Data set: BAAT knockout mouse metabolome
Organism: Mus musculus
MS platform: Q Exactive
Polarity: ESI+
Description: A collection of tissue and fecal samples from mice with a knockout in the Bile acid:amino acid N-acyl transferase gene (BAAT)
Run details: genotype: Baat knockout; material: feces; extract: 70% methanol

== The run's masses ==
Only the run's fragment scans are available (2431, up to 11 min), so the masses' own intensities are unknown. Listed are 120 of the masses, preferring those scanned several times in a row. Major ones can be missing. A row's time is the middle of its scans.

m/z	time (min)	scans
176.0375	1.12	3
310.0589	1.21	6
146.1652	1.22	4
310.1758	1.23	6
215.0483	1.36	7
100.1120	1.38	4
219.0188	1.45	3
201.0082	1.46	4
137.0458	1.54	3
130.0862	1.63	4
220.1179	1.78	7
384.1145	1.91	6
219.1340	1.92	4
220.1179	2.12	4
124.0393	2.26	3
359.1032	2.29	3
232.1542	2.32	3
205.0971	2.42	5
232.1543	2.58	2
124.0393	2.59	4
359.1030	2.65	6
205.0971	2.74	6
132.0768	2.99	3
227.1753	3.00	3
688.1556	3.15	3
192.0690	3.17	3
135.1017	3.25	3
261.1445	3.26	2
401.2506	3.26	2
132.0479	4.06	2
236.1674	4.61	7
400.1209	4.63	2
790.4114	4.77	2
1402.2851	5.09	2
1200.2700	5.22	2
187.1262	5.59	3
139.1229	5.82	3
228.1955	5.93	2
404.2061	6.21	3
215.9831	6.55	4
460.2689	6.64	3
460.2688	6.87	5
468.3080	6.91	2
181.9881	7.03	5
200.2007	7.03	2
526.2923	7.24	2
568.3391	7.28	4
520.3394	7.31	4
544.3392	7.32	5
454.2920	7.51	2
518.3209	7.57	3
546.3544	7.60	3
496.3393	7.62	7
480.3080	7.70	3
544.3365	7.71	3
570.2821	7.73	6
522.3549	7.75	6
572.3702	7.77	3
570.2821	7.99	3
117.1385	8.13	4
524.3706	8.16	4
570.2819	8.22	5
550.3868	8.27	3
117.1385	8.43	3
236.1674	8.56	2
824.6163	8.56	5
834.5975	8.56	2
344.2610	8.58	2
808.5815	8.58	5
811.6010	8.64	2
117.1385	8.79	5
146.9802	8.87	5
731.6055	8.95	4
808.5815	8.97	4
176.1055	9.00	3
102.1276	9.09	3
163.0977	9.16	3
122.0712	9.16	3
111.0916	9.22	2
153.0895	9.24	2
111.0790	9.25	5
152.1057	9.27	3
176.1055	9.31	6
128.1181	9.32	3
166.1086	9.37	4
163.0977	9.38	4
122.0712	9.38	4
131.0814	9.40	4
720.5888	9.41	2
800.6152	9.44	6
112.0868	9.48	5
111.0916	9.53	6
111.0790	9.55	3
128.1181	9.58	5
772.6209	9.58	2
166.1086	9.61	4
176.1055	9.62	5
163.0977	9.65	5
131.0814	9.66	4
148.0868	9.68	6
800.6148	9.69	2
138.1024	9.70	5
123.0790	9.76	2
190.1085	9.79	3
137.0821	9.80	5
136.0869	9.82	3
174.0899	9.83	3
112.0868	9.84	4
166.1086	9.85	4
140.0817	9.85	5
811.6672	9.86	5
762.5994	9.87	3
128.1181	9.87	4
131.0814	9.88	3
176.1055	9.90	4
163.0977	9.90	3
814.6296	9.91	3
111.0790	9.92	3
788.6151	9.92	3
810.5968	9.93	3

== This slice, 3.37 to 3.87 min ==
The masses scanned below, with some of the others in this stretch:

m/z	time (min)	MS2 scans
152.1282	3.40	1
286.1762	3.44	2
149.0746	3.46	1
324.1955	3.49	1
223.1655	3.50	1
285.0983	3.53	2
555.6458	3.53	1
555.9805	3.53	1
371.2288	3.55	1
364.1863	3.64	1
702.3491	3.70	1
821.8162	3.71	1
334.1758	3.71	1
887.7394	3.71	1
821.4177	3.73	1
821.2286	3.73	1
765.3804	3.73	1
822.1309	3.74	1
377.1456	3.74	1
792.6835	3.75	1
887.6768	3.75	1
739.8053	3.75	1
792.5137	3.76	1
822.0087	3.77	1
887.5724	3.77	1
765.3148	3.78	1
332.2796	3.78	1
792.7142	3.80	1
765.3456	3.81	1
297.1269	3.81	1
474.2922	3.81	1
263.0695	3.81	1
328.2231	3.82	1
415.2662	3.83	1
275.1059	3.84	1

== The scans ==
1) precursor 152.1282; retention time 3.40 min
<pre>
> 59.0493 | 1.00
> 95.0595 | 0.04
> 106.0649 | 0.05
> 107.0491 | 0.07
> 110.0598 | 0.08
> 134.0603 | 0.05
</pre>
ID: C6H18NO3+; most likely C6H14O3 as [M+NH4]+. No structure assigned. (p = 0.93).
Peak assignments: 59.0493 C3H7O+
Possible structures for C6H14O3 [M+NH4]+ (probability): poly(propylene glycol) macromolecule, CC(O)COC(C)CO 0.12; 1,1'-oxydi-2-propanol, CC(O)COCC(C)O 0.12; 2-(1-hydroxypropan-2-yloxy)propan-1-ol, CC(CO)OC(C)CO 0.05; none of these 0.71

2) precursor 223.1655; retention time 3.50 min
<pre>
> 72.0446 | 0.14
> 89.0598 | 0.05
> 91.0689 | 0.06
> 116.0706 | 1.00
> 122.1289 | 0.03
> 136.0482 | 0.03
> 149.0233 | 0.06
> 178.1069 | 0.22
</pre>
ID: C9H23N2O4+; most likely C9H19NO4 as [M+NH4]+. No structure assigned. (p = 0.97).
Peak assignments: 178.1069 C7H16NO4+ (C2H7N lost); 116.0706 C5H10NO2+; 89.0598 C4H9O2+; 72.0446 C3H6NO+
Possible structures for C9H19NO4 [M+NH4]+ (probability): CCOCCOCCOC(=O)N(C)C (in silico) 0.14; none of these 0.86

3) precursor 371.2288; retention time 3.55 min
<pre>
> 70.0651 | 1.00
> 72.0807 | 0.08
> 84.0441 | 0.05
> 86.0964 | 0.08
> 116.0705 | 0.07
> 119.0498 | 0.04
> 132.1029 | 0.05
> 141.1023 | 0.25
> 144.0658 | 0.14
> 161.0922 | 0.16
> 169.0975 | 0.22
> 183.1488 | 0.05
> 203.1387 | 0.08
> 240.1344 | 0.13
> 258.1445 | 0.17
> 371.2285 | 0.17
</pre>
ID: C17H31N4O5+; most likely C17H30N4O5 as [M+H]+. No structure assigned. This scan alone may not settle the call. (p = 0.89).
Peak assignments: 371.2285 C17H31N4O5+ precursor; 258.1445 C11H20N3O4+; 240.1344 C11H18N3O3+; 203.1387 C9H19N2O3+; 183.1488 C10H19N2O+; 169.0975 C8H13N2O2+; 161.0922 C6H13N2O3+; 144.0658 C6H10NO3+; 141.1023 C7H13N2O+; 119.0498 C8H7O+; 116.0705 C5H10NO2+; 86.0964 C5H12N+; 84.0441 C4H6NO+; 72.0807 C4H10N+; 70.0651 C4H8N+

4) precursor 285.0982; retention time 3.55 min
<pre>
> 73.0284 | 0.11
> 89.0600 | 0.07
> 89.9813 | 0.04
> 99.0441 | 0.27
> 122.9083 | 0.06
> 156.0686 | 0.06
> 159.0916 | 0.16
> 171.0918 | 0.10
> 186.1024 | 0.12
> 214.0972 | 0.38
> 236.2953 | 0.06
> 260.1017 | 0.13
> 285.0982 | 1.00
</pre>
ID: Ion formula probably C14H13N4O3+. (p = 0.64).
Peak assignments: 285.0982 C14H13N4O3+ precursor; 214.0972 C12H12N3O+ (C2HNO2 lost); 186.1024 C11H12N3+ (C3HNO3 lost); 171.0918 C11H11N2+; 159.0916 C10H11N2+; 156.0686 C10H8N2+•; 99.0441 C5H7O2+; 73.0284 C3H5O2+
Possible structures for C14H12N4O3 [M+H]+ (probability): Cc1cc2nc3c(=O)[nH]c(=O)nc-3n(CC=O)c2cc1C 0.11; none of these 0.89

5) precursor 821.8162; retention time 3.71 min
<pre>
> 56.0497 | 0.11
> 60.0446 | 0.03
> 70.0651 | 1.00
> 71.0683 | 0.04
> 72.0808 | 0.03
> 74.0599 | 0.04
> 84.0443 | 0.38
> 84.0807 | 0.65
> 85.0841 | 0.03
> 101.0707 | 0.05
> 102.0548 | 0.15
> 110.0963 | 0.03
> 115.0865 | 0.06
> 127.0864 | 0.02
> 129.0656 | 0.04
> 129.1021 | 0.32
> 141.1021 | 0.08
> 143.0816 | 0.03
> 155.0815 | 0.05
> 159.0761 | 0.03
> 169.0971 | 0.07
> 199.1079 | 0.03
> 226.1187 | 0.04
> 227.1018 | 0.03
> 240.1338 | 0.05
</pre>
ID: Fragments with one fitting formula: 169.0971 C8H13N2O2+, 141.1021 C7H13N2O+, 129.1021 C6H13N2O+, 115.0865 C5H11N2O+, 102.0548 C4H8NO2+, 101.0707 C4H9N2O+, 84.0807 C5H10N+, 84.0443 C4H6NO+, 70.0651 C4H8N+, 56.0497 C3H6N+. No formula scored well. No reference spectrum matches.

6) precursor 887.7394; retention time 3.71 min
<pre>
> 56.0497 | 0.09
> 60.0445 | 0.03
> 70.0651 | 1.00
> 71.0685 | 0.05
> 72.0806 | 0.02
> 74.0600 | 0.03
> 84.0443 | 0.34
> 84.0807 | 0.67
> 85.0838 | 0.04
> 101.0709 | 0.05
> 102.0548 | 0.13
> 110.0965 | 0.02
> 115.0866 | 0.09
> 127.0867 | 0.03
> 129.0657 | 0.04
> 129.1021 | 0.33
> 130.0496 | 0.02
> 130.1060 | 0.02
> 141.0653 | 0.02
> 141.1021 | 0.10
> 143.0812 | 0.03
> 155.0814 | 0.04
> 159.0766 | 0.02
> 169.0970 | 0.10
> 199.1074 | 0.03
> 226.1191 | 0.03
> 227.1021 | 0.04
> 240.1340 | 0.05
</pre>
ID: Fragments with one fitting formula: 169.0970 C8H13N2O2+, 141.1021 C7H13N2O+, 129.1021 C6H13N2O+, 115.0866 C5H11N2O+, 102.0548 C4H8NO2+, 84.0807 C5H10N+, 84.0443 C4H6NO+, 70.0651 C4H8N+, 56.0497 C3H6N+. No formula scored well. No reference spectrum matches.

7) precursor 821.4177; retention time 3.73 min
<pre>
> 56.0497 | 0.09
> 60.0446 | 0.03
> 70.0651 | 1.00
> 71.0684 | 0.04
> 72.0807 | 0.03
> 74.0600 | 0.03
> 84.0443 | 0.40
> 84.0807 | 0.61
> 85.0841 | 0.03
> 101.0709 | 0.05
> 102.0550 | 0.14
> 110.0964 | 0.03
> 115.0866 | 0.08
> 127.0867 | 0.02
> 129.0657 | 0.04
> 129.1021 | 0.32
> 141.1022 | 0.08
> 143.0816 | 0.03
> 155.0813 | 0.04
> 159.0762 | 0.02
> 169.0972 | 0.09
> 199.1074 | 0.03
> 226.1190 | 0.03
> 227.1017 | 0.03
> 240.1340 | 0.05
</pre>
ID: Fragments with one fitting formula: 169.0972 C8H13N2O2+, 141.1022 C7H13N2O+, 129.1021 C6H13N2O+, 115.0866 C5H11N2O+, 102.0550 C4H8NO2+, 101.0709 C4H9N2O+, 84.0807 C5H10N+, 84.0443 C4H6NO+, 70.0651 C4H8N+, 56.0497 C3H6N+. No formula scored well. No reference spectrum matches.

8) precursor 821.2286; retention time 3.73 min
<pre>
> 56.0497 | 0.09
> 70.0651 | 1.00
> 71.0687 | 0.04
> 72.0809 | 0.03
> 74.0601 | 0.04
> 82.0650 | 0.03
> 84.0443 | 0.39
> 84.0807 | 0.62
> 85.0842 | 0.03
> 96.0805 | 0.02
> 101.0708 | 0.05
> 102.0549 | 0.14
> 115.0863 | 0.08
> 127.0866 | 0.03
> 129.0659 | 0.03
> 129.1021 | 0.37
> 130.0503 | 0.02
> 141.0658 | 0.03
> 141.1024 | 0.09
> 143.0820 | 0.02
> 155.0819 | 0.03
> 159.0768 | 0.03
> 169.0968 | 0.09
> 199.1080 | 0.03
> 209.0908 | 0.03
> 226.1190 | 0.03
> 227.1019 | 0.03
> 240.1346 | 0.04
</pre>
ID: Fragments with one fitting formula: 169.0968 C8H13N2O2+, 141.1024 C7H13N2O+, 129.1021 C6H13N2O+, 115.0863 C5H11N2O+, 102.0549 C4H8NO2+, 101.0708 C4H9N2O+, 84.0807 C5H10N+, 84.0443 C4H6NO+, 70.0651 C4H8N+, 56.0497 C3H6N+. No formula scored well. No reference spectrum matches.

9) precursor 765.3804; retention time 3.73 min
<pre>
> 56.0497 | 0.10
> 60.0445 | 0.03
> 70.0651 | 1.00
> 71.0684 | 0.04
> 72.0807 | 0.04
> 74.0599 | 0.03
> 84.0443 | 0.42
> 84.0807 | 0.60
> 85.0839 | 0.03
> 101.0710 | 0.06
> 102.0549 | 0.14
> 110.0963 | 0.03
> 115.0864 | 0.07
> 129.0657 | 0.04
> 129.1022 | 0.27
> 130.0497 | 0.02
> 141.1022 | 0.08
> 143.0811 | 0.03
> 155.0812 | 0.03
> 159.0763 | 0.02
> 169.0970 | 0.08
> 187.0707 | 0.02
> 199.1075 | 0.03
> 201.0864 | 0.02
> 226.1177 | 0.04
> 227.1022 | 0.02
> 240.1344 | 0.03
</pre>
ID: Fragments with one fitting formula: 169.0970 C8H13N2O2+, 141.1022 C7H13N2O+, 129.1022 C6H13N2O+, 115.0864 C5H11N2O+, 102.0549 C4H8NO2+, 101.0710 C4H9N2O+, 84.0807 C5H10N+, 84.0443 C4H6NO+, 70.0651 C4H8N+, 56.0497 C3H6N+. No formula scored well. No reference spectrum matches.

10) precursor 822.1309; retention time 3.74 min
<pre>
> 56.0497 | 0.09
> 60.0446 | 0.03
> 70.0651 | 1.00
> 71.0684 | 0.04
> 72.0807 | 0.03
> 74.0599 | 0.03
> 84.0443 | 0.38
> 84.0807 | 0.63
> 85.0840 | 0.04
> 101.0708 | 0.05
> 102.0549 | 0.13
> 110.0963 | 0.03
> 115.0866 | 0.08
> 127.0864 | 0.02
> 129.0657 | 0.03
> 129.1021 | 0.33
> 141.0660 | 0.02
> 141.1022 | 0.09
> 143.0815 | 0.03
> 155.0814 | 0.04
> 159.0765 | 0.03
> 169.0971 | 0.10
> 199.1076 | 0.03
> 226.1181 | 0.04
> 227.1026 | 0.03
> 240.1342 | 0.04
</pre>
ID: Fragments with one fitting formula: 169.0971 C8H13N2O2+, 141.1022 C7H13N2O+, 129.1021 C6H13N2O+, 115.0866 C5H11N2O+, 102.0549 C4H8NO2+, 101.0708 C4H9N2O+, 84.0807 C5H10N+, 84.0443 C4H6NO+, 70.0651 C4H8N+, 56.0497 C3H6N+. No formula scored well. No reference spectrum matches.

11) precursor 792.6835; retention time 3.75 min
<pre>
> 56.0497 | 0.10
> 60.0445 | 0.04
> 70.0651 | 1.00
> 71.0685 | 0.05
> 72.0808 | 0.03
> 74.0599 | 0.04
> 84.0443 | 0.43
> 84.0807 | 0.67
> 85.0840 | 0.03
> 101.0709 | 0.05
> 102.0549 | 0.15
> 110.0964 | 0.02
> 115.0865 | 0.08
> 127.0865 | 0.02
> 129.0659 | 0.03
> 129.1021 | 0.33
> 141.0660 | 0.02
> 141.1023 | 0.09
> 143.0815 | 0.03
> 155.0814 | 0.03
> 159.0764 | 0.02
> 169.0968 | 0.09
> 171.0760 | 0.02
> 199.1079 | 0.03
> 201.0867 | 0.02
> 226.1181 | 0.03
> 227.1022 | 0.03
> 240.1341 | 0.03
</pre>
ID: Fragments with one fitting formula: 169.0968 C8H13N2O2+, 141.1023 C7H13N2O+, 129.1021 C6H13N2O+, 115.0865 C5H11N2O+, 102.0549 C4H8NO2+, 101.0709 C4H9N2O+, 84.0807 C5H10N+, 84.0443 C4H6NO+, 70.0651 C4H8N+, 56.0497 C3H6N+. No formula scored well. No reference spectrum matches.

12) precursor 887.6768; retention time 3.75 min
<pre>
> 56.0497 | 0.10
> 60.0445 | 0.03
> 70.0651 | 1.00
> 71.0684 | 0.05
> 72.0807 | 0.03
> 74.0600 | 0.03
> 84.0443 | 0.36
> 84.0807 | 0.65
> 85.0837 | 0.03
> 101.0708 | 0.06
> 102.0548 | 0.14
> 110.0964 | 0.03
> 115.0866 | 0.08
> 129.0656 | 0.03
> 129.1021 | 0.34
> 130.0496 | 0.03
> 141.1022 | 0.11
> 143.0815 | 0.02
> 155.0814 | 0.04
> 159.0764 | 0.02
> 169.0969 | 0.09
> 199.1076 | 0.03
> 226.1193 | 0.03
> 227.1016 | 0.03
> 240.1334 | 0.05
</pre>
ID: Fragments with one fitting formula: 169.0969 C8H13N2O2+, 141.1022 C7H13N2O+, 129.1021 C6H13N2O+, 115.0866 C5H11N2O+, 102.0548 C4H8NO2+, 101.0708 C4H9N2O+, 84.0807 C5H10N+, 84.0443 C4H6NO+, 70.0651 C4H8N+, 56.0497 C3H6N+. No formula scored well. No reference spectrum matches.

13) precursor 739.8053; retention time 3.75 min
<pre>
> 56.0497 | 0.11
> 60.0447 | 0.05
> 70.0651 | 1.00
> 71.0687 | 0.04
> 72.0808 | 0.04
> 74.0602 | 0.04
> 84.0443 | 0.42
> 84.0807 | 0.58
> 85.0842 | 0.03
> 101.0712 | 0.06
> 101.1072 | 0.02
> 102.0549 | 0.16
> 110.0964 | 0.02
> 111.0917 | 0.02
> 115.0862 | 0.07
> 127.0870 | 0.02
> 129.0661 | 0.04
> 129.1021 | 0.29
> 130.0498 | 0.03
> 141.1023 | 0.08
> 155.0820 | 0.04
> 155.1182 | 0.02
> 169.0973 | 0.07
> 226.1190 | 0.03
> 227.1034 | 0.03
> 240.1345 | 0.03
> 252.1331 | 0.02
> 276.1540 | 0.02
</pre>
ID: Fragments with one fitting formula: 169.0973 C8H13N2O2+, 141.1023 C7H13N2O+, 129.1021 C6H13N2O+, 115.0862 C5H11N2O+, 102.0549 C4H8NO2+, 101.0712 C4H9N2O+, 84.0807 C5H10N+, 84.0443 C4H6NO+, 70.0651 C4H8N+, 60.0447 C2H6NO+, 56.0497 C3H6N+. No formula scored well. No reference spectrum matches.

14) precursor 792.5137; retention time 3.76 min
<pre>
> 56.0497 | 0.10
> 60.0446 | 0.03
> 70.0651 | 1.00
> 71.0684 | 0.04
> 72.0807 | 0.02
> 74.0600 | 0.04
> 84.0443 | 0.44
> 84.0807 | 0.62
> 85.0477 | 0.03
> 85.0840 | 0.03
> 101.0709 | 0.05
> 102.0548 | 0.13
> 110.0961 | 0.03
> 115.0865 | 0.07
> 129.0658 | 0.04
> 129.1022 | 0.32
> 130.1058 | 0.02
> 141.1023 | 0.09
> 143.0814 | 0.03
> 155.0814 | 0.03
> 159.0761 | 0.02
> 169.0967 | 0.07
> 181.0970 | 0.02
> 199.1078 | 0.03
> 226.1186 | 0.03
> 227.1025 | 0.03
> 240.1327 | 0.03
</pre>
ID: Fragments with one fitting formula: 169.0967 C8H13N2O2+, 141.1023 C7H13N2O+, 129.1022 C6H13N2O+, 115.0865 C5H11N2O+, 102.0548 C4H8NO2+, 84.0807 C5H10N+, 84.0443 C4H6NO+, 70.0651 C4H8N+, 56.0497 C3H6N+. No formula scored well. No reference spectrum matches.

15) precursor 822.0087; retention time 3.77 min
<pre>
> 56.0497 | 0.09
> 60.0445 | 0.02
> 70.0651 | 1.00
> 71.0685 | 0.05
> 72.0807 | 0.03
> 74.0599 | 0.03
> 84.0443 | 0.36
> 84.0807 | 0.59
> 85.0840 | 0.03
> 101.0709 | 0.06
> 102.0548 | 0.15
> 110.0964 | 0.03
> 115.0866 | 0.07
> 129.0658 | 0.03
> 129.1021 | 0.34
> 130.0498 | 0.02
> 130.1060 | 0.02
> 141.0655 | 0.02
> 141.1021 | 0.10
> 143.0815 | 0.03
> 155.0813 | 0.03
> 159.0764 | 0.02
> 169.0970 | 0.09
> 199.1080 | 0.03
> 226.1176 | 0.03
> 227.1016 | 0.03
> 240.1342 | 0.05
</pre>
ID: Fragments with one fitting formula: 169.0970 C8H13N2O2+, 141.1021 C7H13N2O+, 129.1021 C6H13N2O+, 115.0866 C5H11N2O+, 102.0548 C4H8NO2+, 101.0709 C4H9N2O+, 84.0807 C5H10N+, 84.0443 C4H6NO+, 70.0651 C4H8N+, 56.0497 C3H6N+. No formula scored well. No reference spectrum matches.

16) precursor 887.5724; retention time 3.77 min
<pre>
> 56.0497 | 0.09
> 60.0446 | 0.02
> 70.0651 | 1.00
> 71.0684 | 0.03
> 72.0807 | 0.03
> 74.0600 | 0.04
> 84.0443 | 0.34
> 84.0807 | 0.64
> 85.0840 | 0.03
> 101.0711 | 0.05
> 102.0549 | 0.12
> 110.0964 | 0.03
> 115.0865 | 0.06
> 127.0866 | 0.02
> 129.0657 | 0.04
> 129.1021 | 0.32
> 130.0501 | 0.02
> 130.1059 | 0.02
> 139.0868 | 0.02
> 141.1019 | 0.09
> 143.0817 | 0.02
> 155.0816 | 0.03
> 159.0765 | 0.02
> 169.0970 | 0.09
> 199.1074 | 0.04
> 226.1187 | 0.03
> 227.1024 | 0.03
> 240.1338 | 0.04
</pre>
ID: Fragments with one fitting formula: 169.0970 C8H13N2O2+, 141.1019 C7H13N2O+, 129.1021 C6H13N2O+, 115.0865 C5H11N2O+, 102.0549 C4H8NO2+, 84.0807 C5H10N+, 84.0443 C4H6NO+, 70.0651 C4H8N+, 56.0497 C3H6N+. No formula scored well. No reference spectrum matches.

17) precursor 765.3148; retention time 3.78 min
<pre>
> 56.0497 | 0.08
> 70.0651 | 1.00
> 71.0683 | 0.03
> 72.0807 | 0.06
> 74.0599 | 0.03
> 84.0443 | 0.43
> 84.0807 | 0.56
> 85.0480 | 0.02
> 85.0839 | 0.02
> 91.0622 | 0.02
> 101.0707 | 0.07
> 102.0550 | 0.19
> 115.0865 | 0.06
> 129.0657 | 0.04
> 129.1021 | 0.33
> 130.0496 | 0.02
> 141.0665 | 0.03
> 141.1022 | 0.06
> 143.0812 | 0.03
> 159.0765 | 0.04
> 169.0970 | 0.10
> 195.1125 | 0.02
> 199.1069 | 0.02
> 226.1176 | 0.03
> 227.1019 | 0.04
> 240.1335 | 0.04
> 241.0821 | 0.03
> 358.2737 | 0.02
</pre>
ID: Fragments with one fitting formula: 169.0970 C8H13N2O2+, 141.1022 C7H13N2O+, 129.1021 C6H13N2O+, 115.0865 C5H11N2O+, 102.0550 C4H8NO2+, 101.0707 C4H9N2O+, 84.0807 C5H10N+, 84.0443 C4H6NO+, 72.0807 C4H10N+, 70.0651 C4H8N+, 56.0497 C3H6N+. No formula scored well. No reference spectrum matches.

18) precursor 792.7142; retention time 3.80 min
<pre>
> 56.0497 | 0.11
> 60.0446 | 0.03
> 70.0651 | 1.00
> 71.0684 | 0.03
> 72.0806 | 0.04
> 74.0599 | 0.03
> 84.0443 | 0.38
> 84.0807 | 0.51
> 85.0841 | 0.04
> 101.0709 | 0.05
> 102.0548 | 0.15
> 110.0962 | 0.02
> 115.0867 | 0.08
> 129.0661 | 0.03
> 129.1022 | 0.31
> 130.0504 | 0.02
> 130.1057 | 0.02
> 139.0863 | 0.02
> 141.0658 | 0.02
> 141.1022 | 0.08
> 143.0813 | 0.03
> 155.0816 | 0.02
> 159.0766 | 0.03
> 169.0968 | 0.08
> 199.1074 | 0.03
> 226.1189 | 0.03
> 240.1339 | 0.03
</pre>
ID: Fragments with one fitting formula: 169.0968 C8H13N2O2+, 141.1022 C7H13N2O+, 129.1022 C6H13N2O+, 115.0867 C5H11N2O+, 102.0548 C4H8NO2+, 84.0807 C5H10N+, 84.0443 C4H6NO+, 70.0651 C4H8N+, 56.0497 C3H6N+. No formula scored well. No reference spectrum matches.

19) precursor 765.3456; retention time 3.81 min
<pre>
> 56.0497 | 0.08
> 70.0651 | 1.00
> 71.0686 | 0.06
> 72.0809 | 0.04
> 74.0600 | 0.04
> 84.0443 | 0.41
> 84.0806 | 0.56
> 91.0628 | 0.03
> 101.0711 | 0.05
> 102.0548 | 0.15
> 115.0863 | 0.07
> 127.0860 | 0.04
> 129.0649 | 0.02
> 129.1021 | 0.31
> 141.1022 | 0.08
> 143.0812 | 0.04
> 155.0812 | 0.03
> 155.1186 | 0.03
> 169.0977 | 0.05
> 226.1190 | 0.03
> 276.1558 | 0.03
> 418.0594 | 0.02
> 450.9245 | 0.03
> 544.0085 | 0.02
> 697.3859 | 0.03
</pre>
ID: Fragments with one fitting formula: 141.1022 C7H13N2O+, 129.1021 C6H13N2O+, 115.0863 C5H11N2O+, 102.0548 C4H8NO2+, 84.0806 C5H10N+, 84.0443 C4H6NO+, 70.0651 C4H8N+, 56.0497 C3H6N+. No formula scored well. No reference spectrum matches.

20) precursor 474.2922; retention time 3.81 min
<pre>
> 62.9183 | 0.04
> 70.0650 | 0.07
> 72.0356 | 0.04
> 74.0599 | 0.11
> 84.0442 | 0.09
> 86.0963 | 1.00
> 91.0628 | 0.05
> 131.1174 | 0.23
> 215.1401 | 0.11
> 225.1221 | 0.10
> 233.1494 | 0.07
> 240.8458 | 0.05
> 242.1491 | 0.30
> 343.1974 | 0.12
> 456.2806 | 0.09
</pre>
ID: C21H40N5O7+; most likely C21H39N5O7 as [M+H]+. No structure assigned. (p = 0.99).
Peak assignments: 456.2806 C21H38N5O6+ (H2O lost); 343.1974 C15H27N4O5+; 242.1491 C11H20N3O3+; 233.1494 C10H21N2O4+; 225.1221 C9H15N5O2+•; 131.1174 C6H15N2O+; 86.0963 C5H12N+; 84.0442 C4H6NO+; 74.0599 C3H8NO+; 70.0650 C4H8N+

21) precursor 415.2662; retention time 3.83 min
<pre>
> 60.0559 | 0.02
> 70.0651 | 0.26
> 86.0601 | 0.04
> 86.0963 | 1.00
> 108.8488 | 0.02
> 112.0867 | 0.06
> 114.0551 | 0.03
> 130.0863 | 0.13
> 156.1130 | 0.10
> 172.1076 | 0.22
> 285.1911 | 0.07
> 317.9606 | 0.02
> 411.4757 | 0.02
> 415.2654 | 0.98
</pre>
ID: C18H35N6O5+; most likely C18H34N6O5 as [M+H]+. No structure assigned. (p = 0.95).
Peak assignments: 415.2654 C18H35N6O5+ precursor; 285.1911 C13H25N4O3+; 172.1076 C7H14N3O2+; 156.1130 C7H14N3O+; 130.0863 C6H12NO2+; 112.0867 C5H10N3+; 86.0963 C5H12N+; 86.0601 C4H8NO+; 70.0651 C4H8N+

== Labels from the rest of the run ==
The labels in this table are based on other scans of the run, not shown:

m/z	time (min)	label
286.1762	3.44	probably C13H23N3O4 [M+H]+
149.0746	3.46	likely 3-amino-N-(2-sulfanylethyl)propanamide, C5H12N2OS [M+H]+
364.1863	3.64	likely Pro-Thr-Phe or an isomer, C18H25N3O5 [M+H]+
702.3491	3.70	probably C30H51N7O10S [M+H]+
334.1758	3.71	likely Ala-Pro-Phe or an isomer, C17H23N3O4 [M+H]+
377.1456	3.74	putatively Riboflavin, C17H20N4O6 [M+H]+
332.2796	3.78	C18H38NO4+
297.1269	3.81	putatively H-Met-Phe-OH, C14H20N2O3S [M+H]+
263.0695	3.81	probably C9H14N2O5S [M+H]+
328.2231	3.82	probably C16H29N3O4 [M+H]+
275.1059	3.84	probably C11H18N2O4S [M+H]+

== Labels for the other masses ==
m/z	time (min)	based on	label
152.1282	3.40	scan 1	probably C6H14O3 [M+NH4]+
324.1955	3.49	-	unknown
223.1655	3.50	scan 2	probably C9H19NO4 [M+NH4]+
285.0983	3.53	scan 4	tentatively C14H13N4O3+
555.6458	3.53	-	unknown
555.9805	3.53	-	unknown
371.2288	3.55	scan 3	probably C17H30N4O5 [M+H]+
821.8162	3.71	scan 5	unknown
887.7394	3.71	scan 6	unknown
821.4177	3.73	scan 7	unknown
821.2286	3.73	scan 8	unknown
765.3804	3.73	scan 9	unknown
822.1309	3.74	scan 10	unknown
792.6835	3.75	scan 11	unknown
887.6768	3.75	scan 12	unknown
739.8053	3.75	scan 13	unknown
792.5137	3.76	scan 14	unknown
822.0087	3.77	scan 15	unknown
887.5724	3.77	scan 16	unknown
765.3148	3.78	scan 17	unknown
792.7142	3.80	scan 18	unknown
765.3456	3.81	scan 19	unknown
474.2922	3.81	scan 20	probably C21H39N5O7 [M+H]+
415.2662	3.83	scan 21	probably C18H34N6O5 [M+H]+